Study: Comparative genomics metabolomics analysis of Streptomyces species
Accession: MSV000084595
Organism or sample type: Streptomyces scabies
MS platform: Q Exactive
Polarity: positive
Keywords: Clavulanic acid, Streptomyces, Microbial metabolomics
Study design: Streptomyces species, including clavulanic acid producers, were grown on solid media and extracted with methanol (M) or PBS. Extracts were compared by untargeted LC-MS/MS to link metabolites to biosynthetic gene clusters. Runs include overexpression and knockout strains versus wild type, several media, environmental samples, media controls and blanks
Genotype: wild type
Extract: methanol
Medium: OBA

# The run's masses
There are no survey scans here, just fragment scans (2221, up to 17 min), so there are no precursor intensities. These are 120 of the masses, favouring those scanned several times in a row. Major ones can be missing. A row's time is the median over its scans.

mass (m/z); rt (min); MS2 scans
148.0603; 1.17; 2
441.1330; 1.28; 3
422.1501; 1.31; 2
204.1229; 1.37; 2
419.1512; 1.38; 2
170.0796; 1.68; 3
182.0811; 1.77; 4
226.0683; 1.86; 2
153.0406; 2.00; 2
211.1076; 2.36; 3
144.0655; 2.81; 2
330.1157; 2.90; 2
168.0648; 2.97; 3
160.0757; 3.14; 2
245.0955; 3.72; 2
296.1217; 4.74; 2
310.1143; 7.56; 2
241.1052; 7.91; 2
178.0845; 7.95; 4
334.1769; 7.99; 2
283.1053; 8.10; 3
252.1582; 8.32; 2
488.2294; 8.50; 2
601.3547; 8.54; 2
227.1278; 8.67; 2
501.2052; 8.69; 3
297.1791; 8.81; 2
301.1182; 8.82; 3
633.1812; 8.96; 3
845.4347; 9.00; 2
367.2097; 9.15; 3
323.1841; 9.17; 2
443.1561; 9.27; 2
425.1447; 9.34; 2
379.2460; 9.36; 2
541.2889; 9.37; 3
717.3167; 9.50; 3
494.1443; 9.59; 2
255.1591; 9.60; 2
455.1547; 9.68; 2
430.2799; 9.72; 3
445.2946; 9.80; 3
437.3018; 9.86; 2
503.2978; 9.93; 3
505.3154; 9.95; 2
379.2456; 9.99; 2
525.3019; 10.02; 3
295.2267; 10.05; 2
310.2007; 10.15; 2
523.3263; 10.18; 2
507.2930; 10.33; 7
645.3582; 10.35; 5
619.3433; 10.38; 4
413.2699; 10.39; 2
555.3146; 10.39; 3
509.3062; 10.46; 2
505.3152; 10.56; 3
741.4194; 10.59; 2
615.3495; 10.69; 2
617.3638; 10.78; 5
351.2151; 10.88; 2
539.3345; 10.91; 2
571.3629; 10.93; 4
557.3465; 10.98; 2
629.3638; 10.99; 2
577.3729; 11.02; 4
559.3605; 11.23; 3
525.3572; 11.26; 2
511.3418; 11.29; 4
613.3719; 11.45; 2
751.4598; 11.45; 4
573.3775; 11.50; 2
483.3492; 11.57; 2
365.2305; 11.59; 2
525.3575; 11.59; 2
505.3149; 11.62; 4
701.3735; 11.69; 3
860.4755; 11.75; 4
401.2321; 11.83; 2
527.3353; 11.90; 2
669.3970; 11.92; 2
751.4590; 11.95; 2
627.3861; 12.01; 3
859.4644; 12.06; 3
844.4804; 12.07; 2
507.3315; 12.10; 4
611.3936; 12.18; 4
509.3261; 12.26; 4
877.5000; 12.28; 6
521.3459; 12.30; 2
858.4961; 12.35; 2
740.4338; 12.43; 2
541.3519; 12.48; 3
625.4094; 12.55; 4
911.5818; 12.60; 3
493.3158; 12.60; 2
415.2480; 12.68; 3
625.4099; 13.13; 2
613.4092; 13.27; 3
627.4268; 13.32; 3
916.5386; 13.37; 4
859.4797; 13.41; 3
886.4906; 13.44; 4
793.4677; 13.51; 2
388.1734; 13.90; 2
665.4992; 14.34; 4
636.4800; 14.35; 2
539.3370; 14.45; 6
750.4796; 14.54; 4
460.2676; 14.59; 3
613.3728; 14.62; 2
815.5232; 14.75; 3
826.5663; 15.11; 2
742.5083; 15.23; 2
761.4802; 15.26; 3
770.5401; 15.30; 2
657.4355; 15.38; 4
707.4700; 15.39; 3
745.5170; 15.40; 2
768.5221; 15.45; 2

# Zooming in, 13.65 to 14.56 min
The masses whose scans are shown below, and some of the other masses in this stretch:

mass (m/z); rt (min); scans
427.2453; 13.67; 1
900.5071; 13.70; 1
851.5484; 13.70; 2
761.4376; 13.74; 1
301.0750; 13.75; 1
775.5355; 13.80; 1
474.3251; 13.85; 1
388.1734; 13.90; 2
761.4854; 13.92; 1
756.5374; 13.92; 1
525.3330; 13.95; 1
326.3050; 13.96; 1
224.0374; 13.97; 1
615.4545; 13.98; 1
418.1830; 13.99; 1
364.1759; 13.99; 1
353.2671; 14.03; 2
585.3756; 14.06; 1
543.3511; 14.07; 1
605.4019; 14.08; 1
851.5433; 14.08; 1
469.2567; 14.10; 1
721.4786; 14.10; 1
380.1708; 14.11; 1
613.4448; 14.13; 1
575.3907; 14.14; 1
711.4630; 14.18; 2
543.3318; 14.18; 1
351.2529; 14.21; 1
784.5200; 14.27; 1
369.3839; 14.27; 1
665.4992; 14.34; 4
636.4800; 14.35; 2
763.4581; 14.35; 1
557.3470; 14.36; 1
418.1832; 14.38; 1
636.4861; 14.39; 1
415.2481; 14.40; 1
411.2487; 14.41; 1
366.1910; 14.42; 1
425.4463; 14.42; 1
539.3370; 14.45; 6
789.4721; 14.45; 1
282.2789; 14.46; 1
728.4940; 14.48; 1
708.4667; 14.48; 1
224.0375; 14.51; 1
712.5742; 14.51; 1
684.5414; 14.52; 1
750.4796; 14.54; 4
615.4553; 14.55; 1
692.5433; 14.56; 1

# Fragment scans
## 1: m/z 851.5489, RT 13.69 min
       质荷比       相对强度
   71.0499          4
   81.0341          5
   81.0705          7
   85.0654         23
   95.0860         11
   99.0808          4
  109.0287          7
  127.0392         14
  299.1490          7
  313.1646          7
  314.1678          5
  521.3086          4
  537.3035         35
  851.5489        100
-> By mass alone: 127.0392 C6H7O3+, 109.0287 C6H5O2+, 99.0808 C6H11O+, 95.0860 C7H11+, 85.0654 C5H9O+, 81.0341 C5H5O+. No confident formula. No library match.

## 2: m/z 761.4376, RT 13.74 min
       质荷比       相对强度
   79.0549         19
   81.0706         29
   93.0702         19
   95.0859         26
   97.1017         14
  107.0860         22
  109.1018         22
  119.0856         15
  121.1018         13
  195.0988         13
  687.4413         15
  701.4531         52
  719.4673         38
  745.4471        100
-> By mass alone: 121.1018 C9H13+, 119.0856 C9H11+, 109.1018 C8H13+, 107.0860 C8H11+, 97.1017 C7H13+, 95.0859 C7H11+, 93.0702 C7H9+. No confident formula. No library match.

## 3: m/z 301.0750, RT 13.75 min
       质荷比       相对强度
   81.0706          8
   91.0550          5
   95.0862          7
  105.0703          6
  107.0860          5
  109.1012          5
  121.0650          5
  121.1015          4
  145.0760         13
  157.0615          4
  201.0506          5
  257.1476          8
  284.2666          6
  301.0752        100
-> Ion formula probably C14H13N4O2S+. This scan alone may not settle the call.

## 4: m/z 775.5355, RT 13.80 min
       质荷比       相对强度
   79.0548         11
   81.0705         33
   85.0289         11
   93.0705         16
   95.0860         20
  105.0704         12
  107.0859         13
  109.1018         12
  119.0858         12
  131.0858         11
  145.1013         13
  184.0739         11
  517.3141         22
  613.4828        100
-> Mass differences fit C6H10O5 to 613.4828. By mass alone: 145.1013 C11H13+, 131.0858 C10H11+, 119.0858 C9H11+, 109.1018 C8H13+, 107.0859 C8H11+, 105.0704 C8H9+, 95.0860 C7H11+, 93.0705 C7H9+, 85.0289 C4H5O2+, 79.0548 C6H7+. No confident formula. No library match.

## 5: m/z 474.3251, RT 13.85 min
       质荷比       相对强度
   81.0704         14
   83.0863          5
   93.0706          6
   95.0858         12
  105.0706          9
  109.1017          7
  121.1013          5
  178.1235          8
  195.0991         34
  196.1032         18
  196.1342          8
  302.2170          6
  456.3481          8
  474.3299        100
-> By mass alone: 121.1013 C9H13+, 109.1017 C8H13+, 95.0858 C7H11+, 81.0704 C6H9+. No confident formula. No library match.

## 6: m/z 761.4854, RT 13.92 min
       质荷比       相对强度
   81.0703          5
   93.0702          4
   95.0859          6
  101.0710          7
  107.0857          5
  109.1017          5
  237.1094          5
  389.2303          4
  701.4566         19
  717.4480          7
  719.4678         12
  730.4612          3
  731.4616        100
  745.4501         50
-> By mass alone: 109.1017 C8H13+, 107.0857 C8H11+, 101.0710 C4H9N2O+, 95.0859 C7H11+. No confident formula. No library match.

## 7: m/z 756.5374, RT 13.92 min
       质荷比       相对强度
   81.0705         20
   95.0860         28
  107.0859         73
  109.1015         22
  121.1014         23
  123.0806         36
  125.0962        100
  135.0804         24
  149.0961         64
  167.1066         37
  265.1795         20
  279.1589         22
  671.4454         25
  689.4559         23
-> By mass alone: 149.0961 C10H13O+, 135.0804 C9H11O+, 125.0962 C8H13O+, 123.0806 C8H11O+, 121.1014 C9H13+, 109.1015 C8H13+, 107.0859 C8H11+, 95.0860 C7H11+, 81.0705 C6H9+. Tentative formulas, best first: C38H79NO11P+, score 0.15. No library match.

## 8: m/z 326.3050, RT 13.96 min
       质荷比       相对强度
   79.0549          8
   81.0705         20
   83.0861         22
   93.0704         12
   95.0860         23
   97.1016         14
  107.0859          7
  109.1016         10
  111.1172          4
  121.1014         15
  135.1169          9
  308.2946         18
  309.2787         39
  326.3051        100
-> Tentatively the lipid NAE 18:1 (C20H39NO2, [M+H]+). Estimated probability 0.53.
Annotated peaks:
  79.0549 C6H7+
  81.0705 C6H9+
  83.0861 C6H11+
  93.0704 C7H9+
  95.0860 C7H11+
  97.1016 C7H13+
  107.0859 C8H11+
  109.1016 C8H13+
  111.1172 C8H15+
  121.1014 C9H13+
  135.1169 C10H15+
  308.2946 C20H38NO+ (loss of H2O)
  309.2787 C20H37O2+ (loss of NH3)
  326.3051 C20H40NO2+ (precursor)

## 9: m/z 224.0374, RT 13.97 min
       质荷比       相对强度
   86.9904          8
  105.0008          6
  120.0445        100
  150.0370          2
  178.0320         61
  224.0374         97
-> Dihydroaeruginoic acid, O=C(O)C1CSC(c2ccccc2O)=N1; C10H9NO3S, [M+H]+. No standard was run. Estimated probability 0.93.
Annotated peaks:
  86.9904 C3H3OS+
  105.0008 C3H5O2S+
  120.0445 C7H6NO+
  178.0320 C9H8NOS+ (loss of CH2O2)
  224.0374 C10H10NO3S+ (precursor)
Possible structures for C10H9NO3S [M+H]+ (probability):
  Dihydroaeruginoic acid, O=C(O)C1CSC(c2ccccc2O)=N1 0.93
  something else 0.07

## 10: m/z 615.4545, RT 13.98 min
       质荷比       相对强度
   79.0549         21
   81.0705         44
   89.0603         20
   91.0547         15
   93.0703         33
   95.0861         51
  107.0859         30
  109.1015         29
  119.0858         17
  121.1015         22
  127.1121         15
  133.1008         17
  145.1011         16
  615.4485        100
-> By mass alone: 145.1011 C11H13+, 127.1121 C8H15O+, 121.1015 C9H13+, 119.0858 C9H11+, 109.1015 C8H13+, 107.0859 C8H11+, 95.0861 C7H11+, 93.0703 C7H9+, 91.0547 C7H7+. No confident formula. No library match.

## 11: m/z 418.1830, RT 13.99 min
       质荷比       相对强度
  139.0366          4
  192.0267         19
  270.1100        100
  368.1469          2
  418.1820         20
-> Likely formula C20H29NO7 ([M+Na]+, ion C20H29NNaO7+). Estimated probability 0.90.
Annotated peaks:
  139.0366 C5H8NaO3+
  192.0267 C7H7NNaO4+
  270.1100 C14H17NNaO3+
  418.1820 C20H29NNaO7+ (precursor)

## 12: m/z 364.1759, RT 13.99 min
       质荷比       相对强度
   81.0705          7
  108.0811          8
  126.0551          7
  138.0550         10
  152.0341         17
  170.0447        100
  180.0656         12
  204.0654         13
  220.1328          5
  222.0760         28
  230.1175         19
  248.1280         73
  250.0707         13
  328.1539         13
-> Likely formula C19H25NO6 ([M+H]+, ion C19H26NO6+). Estimated probability 0.96.
Annotated peaks:
  81.0705 C6H9+
  108.0811 C7H10N+
  126.0551 C6H8NO2+
  138.0550 C7H8NO2+
  152.0341 C7H6NO3+
  170.0447 C7H8NO4+
  180.0656 C9H10NO3+
  204.0654 C11H10NO3+
  220.1328 C13H18NO2+
  222.0760 C11H12NO4+
  230.1175 C14H16NO2+
  248.1280 C14H18NO3+
  250.0707 C12H12NO5+

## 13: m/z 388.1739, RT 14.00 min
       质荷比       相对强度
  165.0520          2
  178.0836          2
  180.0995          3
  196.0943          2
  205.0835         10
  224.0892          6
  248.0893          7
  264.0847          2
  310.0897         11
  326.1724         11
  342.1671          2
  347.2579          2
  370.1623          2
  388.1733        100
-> Likely formula C19H27NO6 ([M+Na]+, ion C19H27NNaO6+). Estimated probability 0.92.
Annotated peaks:
  165.0520 C7H10NaO3+
  178.0836 C8H13NNaO2+
  180.0995 C8H15NNaO2+
  196.0943 C8H15NNaO3+
  205.0835 C10H14NaO3+
  224.0892 C9H15NNaO4+
  248.0893 C11H15NNaO4+
  264.0847 C11H15NNaO5+
  326.1724 C18H25NNaO3+ (loss of CH2O3)
  370.1623 C19H25NNaO5+ (loss of H2O)
  388.1733 C19H27NNaO6+ (precursor)
Possible structures for C19H27NO6 [M+Na]+ (probability):
  Harzianic acid, CCCC=CC=CC(O)=C1C(=O)C(CC(O)(C(=O)O)C(C)C)N(C)C1=O 0.44
  CCCC=CC=CC(O)=C1C(=O)NC(CC(O)(C(=O)O)C(C)CC)C1=O (in silico) 0.03
  something else 0.53

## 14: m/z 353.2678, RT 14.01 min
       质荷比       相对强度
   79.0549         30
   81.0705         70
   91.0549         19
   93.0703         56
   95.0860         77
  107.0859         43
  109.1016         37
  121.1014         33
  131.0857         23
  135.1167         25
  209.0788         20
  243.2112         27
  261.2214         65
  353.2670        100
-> By mass alone: 135.1167 C10H15+, 131.0857 C10H11+, 121.1014 C9H13+, 109.1016 C8H13+, 107.0859 C8H11+, 95.0860 C7H11+, 93.0703 C7H9+, 91.0549 C7H7+, 81.0705 C6H9+. No confident formula. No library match.

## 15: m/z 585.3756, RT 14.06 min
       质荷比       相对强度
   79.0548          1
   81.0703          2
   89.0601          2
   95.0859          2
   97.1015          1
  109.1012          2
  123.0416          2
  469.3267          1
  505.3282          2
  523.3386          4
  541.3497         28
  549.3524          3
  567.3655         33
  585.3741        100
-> Mass differences fit H2O to 567.3655. By mass alone: 109.1012 C8H13+, 95.0859 C7H11+, 81.0703 C6H9+. Tentative formulas, best first: C30H53N2O9+, score 0.27. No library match.

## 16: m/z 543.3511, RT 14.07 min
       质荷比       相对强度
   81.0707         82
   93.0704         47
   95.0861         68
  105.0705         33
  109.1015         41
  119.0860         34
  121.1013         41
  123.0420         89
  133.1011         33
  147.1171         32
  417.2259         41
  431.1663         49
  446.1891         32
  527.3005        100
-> By mass alone: 147.1171 C11H15+, 133.1011 C10H13+, 121.1013 C9H13+, 119.0860 C9H11+, 109.1015 C8H13+, 95.0861 C7H11+, 93.0704 C7H9+. No confident formula. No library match.

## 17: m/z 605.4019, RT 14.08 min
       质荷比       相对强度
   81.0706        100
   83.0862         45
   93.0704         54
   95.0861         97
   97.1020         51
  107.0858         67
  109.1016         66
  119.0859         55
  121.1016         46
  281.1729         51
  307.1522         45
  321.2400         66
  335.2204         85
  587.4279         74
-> By mass alone: 121.1016 C9H13+, 119.0859 C9H11+, 109.1016 C8H13+, 107.0858 C8H11+, 95.0861 C7H11+, 93.0704 C7H9+. No confident formula. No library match.

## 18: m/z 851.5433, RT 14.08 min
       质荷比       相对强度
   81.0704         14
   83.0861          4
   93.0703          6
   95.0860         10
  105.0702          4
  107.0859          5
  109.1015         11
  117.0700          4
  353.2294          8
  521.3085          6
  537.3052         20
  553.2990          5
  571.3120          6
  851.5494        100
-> By mass alone: 117.0700 C9H9+, 109.1015 C8H13+, 107.0859 C8H11+, 105.0702 C8H9+, 95.0860 C7H11+, 93.0703 C7H9+, 83.0861 C6H11+, 81.0704 C6H9+. No confident formula. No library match.

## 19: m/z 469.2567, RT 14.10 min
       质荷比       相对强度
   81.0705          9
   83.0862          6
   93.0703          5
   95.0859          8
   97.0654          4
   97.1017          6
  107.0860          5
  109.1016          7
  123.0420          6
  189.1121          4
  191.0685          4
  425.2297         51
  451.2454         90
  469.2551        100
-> Ion formula probably C26H38NaO6+. This ion alone may not settle the call. Estimated probability 0.57.
Annotated peaks:
  81.0705 C6H9+
  83.0862 C6H11+
  93.0703 C7H9+
  95.0859 C7H11+
  97.0654 C6H9O+
  97.1017 C7H13+
  107.0860 C8H11+
  109.1016 C8H13+
  123.0420 C5H8NaO2+
  189.1121 C9H17O4+
  191.0685 C9H12NaO3+
  425.2297 C24H34NaO5+ (loss of C2H4O)
  451.2454 C26H36NaO5+ (loss of H2O)
  469.2551 C26H38NaO6+ (precursor)

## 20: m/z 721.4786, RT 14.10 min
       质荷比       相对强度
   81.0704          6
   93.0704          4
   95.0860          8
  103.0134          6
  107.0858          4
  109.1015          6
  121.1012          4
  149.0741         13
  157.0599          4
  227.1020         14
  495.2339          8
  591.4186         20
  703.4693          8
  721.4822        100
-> Mass differences fit H2O to 703.4693. By mass alone: 121.1012 C9H13+, 109.1015 C8H13+, 107.0858 C8H11+, 95.0860 C7H11+, 93.0704 C7H9+, 81.0704 C6H9+. No confident formula. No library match.

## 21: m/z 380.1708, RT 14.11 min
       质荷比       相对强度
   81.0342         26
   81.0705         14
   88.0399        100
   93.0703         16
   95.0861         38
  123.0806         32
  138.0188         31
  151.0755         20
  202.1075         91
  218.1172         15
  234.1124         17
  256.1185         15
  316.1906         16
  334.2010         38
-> Likely formula C19H25NO7 ([M+H]+, ion C19H26NO7+). Estimated probability 0.92.
Annotated peaks:
  81.0342 C5H5O+
  81.0705 C6H9+
  88.0399 C3H6NO2+
  93.0703 C7H9+
  95.0861 C7H11+
  123.0806 C8H11O+
  138.0188 C6H4NO3+
  151.0755 C9H11O2+
  202.1075 C9H16NO4+
  218.1172 C13H16NO2+
  234.1124 C13H16NO3+
  256.1185 C12H18NO5+

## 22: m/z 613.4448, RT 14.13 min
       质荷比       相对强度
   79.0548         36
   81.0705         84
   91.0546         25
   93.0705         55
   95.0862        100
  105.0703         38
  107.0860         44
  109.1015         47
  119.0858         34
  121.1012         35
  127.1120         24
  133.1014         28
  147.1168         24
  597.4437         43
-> By mass alone: 147.1168 C11H15+, 133.1014 C10H13+, 127.1120 C8H15O+, 121.1012 C9H13+, 119.0858 C9H11+, 109.1015 C8H13+, 107.0860 C8H11+, 105.0703 C8H9+, 95.0862 C7H11+, 93.0705 C7H9+, 91.0546 C7H7+, 79.0548 C6H7+. No confident formula. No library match.

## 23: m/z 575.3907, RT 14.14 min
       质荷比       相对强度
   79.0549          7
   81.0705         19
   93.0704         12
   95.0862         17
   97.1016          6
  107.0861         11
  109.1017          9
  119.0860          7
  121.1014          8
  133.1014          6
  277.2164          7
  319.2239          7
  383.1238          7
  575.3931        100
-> By mass alone: 133.1014 C10H13+, 121.1014 C9H13+, 119.0860 C9H11+, 109.1017 C8H13+, 107.0861 C8H11+, 97.1016 C7H13+, 95.0862 C7H11+, 93.0704 C7H9+. No confident formula. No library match.

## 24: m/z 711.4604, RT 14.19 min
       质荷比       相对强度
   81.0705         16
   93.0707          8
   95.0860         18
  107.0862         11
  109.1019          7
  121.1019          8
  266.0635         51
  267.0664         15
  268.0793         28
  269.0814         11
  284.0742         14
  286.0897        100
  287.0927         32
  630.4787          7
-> By mass alone: 107.0862 C8H11+, 95.0860 C7H11+. No confident formula. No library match.

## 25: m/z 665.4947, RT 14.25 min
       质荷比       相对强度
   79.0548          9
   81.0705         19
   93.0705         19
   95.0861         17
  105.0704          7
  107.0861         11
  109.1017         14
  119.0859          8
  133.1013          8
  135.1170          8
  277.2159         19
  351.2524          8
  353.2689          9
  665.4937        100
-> By mass alone: 135.1170 C10H15+, 133.1013 C10H13+, 119.0859 C9H11+, 109.1017 C8H13+, 107.0861 C8H11+, 105.0704 C8H9+, 95.0861 C7H11+, 93.0705 C7H9+, 81.0705 C6H9+, 79.0548 C6H7+. No confident formula. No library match.

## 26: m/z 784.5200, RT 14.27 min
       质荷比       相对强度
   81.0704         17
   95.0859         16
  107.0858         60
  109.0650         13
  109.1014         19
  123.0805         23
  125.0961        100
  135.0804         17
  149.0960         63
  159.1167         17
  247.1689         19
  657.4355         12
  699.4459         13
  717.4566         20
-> Tentatively COC1CC(CC2CCC(C)C(C(C)C(=O)O)O2)OC2(OC(C)(C3CCC(C)(C4OC(C5OC(O)(COC(C)=O)C(C)CC5C)CC4C)O3)CC2C)C1C or a related isomer (C42H70O12, [M+NH4]+). Estimated probability 0.52.
Annotated peaks:
  81.0704 C6H9+
  95.0859 C7H11+
  107.0858 C8H11+
  109.0650 C7H9O+
  109.1014 C8H13+
  123.0805 C8H11O+
  125.0961 C8H13O+
  135.0804 C9H11O+
  149.0960 C10H13O+
  159.1167 C12H15+
  247.1689 C16H23O2+
  657.4355 C39H61O8+
  699.4459 C41H63O9+
  717.4566 C41H65O10+
Possible structures for C42H70O12 [M+NH4]+ (probability):
  COC1CC(CC2CCC(C)C(C(C)C(=O)O)O2)OC2(OC(C)(C3CCC(C)(C4OC(C5OC(O)(COC(C)=O)C(C)CC5C)CC4C)O3)CC2C)C1C 0.39
  something else 0.61

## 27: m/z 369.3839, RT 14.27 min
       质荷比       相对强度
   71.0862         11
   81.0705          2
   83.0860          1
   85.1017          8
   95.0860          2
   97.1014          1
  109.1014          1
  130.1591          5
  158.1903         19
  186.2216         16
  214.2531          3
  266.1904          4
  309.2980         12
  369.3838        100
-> Tentatively 1-decyl-3-dodecylurea, CCCCCCCCCCCCNC(=O)NCCCCCCCCCC or a related isomer (C23H48N2O, [M+H]+). Estimated probability 0.69.
Annotated peaks:
  71.0862 C5H11+
  81.0705 C6H9+
  83.0860 C6H11+
  85.1017 C6H13+
  95.0860 C7H11+
  97.1014 C7H13+
  109.1014 C8H13+
  130.1591 C8H20N+
  158.1903 C10H24N+
  186.2216 C12H28N+
  214.2531 C14H32N+
  369.3838 C23H49N2O+ (precursor)

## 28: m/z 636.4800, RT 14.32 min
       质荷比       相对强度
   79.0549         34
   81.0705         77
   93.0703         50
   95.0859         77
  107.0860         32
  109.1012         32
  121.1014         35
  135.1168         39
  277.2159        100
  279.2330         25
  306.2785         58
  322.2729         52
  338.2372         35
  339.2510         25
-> By mass alone: 135.1168 C10H15+, 121.1014 C9H13+, 109.1012 C8H13+, 107.0860 C8H11+, 95.0859 C7H11+, 93.0703 C7H9+. No confident formula. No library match.

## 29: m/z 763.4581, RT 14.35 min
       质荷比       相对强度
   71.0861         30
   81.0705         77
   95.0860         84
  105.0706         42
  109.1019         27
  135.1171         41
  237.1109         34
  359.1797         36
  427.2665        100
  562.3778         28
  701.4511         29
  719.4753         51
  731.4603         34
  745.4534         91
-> By mass alone: 135.1171 C10H15+, 95.0860 C7H11+, 81.0705 C6H9+, 71.0861 C5H11+. No confident formula. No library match.

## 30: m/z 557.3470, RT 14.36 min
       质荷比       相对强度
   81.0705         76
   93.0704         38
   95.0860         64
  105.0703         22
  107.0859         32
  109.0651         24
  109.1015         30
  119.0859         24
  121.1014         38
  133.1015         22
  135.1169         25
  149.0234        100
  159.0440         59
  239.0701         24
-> Ion formula probably C33H49O7+. This ion alone may not settle the call. Estimated probability 0.70.
Annotated peaks:
  81.0705 C6H9+
  93.0704 C7H9+
  95.0860 C7H11+
  105.0703 C8H9+
  107.0859 C8H11+
  109.0651 C7H9O+
  109.1015 C8H13+
  119.0859 C9H11+
  121.1014 C9H13+
  133.1015 C10H13+
  135.1169 C10H15+
  149.0234 C8H5O3+
  159.0440 C10H7O2+
  239.0701 C15H11O3+

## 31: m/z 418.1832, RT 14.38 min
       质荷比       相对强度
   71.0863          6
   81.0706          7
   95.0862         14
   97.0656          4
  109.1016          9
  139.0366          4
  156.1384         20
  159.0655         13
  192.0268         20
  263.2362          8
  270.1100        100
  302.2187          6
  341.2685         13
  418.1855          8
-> Likely formula C20H29NO7 ([M+Na]+, ion C20H29NNaO7+). Estimated probability 0.82.
Annotated peaks:
  71.0863 C5H11+
  81.0706 C6H9+
  95.0862 C7H11+
  97.0656 C6H9O+
  109.1016 C8H13+
  139.0366 C5H8NaO3+
  156.1384 C9H18NO+
  159.0655 C7H11O4+
  192.0268 C7H7NNaO4+
  270.1100 C14H17NNaO3+
  418.1855 C20H29NNaO7+ (precursor)

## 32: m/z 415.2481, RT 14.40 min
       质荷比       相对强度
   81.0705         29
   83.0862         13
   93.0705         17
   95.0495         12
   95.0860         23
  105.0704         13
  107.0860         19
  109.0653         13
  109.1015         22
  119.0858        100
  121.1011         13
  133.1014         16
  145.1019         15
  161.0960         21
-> Ion formula probably C25H35O5+. This scan alone may not settle the call. Estimated probability 0.82.
Annotated peaks:
  81.0705 C6H9+
  83.0862 C6H11+
  93.0705 C7H9+
  95.0495 C6H7O+
  95.0860 C7H11+
  105.0704 C8H9+
  107.0860 C8H11+
  109.0653 C7H9O+
  109.1015 C8H13+
  119.0858 C9H11+
  121.1011 C9H13+
  133.1014 C10H13+
  145.1019 C11H13+
  161.0960 C11H13O+

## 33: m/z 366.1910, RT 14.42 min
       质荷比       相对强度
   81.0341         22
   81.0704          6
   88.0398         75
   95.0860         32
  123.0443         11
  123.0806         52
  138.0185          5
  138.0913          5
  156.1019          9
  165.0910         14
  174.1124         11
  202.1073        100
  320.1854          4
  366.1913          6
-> The ion is C19H28NO6+. Estimated probability 0.99.
Annotated peaks:
  81.0341 C5H5O+
  81.0704 C6H9+
  88.0398 C3H6NO2+
  95.0860 C7H11+
  123.0443 C7H7O2+
  123.0806 C8H11O+
  138.0185 C6H4NO3+
  138.0913 C8H12NO+
  156.1019 C8H14NO2+
  165.0910 C10H13O2+
  174.1124 C8H16NO3+
  202.1073 C9H16NO4+
  320.1854 C18H26NO4+ (loss of CH2O2)
  366.1913 C19H28NO6+ (precursor)

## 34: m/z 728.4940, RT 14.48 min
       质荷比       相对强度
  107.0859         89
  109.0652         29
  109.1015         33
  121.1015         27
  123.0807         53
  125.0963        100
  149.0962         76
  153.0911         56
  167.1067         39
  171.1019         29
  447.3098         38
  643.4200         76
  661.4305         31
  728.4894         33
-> Likely formula C39H66O11 ([M+NH4]+, ion C39H70NO11+). Estimated probability 0.99.
Annotated peaks:
  107.0859 C8H11+
  109.0652 C7H9O+
  109.1015 C8H13+
  121.1015 C9H13+
  123.0807 C8H11O+
  125.0963 C8H13O+
  149.0962 C10H13O+
  153.0911 C9H13O2+
  167.1067 C10H15O2+
  171.1019 C9H15O3+
  643.4200 C38H59O8+
  661.4305 C38H61O9+
  728.4894 C39H70NO11+ (precursor)
Possible structures for C39H66O11 [M+NH4]+ (probability):
  O-Demethylabierixin, CC(=CC(C)C(=O)O)CCC(O)CC1CC(O)C(C)C2(O1)OC(C)(C1CCC(C)(C3OC(C4OC(O)(CO)C(C)CC4C)CC3C)O1)CC2C 0.05
  C=CCOC(=O)C(C)C(OC)C(C)C1OC2(CCC(C)(C3CCC(CC)(C4OC(C5OC(O)(CO)C(C)CC5C)CC4C)O3)O2)CC(O)C1C 0.04
  CC1CC(C)C(O)(CO)OC1C1CC(C)C(C2(C)CCC(C3(C)CC(C)C4(OC(CC5CCC(C)C(C(C)C(=O)O)O5)CC(O)C4C)O3)O2)O1 (in silico) 0.03
  something else 0.88

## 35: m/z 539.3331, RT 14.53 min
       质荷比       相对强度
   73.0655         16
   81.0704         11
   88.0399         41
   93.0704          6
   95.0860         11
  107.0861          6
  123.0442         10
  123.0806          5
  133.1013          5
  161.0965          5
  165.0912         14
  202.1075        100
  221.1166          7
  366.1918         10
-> Ion formula probably C31H48NaO6+. This scan alone may not settle the call. Some main peaks are unassigned, so the spectrum may be mixed.

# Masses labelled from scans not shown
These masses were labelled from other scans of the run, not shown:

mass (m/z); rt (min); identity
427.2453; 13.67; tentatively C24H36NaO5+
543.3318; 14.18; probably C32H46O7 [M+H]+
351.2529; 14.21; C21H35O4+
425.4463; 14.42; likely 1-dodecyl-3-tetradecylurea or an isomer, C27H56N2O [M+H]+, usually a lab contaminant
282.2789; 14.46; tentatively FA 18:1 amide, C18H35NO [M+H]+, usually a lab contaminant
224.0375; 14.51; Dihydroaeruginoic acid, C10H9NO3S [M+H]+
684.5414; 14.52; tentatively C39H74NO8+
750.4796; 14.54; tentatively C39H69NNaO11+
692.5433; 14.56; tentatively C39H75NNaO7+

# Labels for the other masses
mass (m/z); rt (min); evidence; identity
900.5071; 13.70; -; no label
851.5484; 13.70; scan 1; no label
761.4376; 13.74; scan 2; no label
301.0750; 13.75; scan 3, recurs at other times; tentatively C14H13N4O2S+ (perhaps background, or a peak's tail)
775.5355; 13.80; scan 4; no label
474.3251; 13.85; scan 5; no label
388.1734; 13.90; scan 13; probably C19H27NO6 [M+Na]+
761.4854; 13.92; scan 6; no label
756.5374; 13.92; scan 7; no label
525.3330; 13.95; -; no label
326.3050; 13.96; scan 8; tentatively NAE 18:1, C20H39NO2 [M+H]+
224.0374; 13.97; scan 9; Dihydroaeruginoic acid, C10H9NO3S [M+H]+
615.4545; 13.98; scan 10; no label
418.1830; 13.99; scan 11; probably C20H29NO7 [M+Na]+
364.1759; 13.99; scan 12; probably C19H25NO6 [M+H]+
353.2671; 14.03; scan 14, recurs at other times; no label (perhaps background, or a peak's tail)
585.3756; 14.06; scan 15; no label
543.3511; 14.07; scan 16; no label
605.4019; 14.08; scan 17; no label
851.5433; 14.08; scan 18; no label
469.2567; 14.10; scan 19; tentatively C26H38NaO6+
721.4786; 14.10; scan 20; no label
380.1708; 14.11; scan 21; probably C19H25NO7 [M+H]+
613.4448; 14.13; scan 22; no label
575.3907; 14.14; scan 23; no label
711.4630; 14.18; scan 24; no label
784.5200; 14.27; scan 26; tentatively COC1CC(CC2CCC(C)C(C(C)C(=O)O)O2)OC2(OC(C)(C3CCC(C)(C4OC(C5OC(O)(COC(C)=O)C(C)CC5C)CC4C)O3)CC2C)C1C or an isomer, C42H70O12 [M+NH4]+
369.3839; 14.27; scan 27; tentatively 1-decyl-3-dodecylurea or an isomer, C23H48N2O [M+H]+, usually a lab contaminant
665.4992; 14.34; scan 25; no label
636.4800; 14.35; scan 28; no label
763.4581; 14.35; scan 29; no label
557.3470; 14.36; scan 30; tentatively C33H49O7+
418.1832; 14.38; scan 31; probably C20H29NO7 [M+Na]+
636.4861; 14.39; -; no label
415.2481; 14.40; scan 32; tentatively C25H35O5+
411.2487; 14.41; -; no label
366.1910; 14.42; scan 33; C19H28NO6+
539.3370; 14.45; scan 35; tentatively C31H48NaO6+ (the spectrum may be mixed)
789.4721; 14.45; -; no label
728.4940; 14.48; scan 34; probably C39H66O11 [M+NH4]+
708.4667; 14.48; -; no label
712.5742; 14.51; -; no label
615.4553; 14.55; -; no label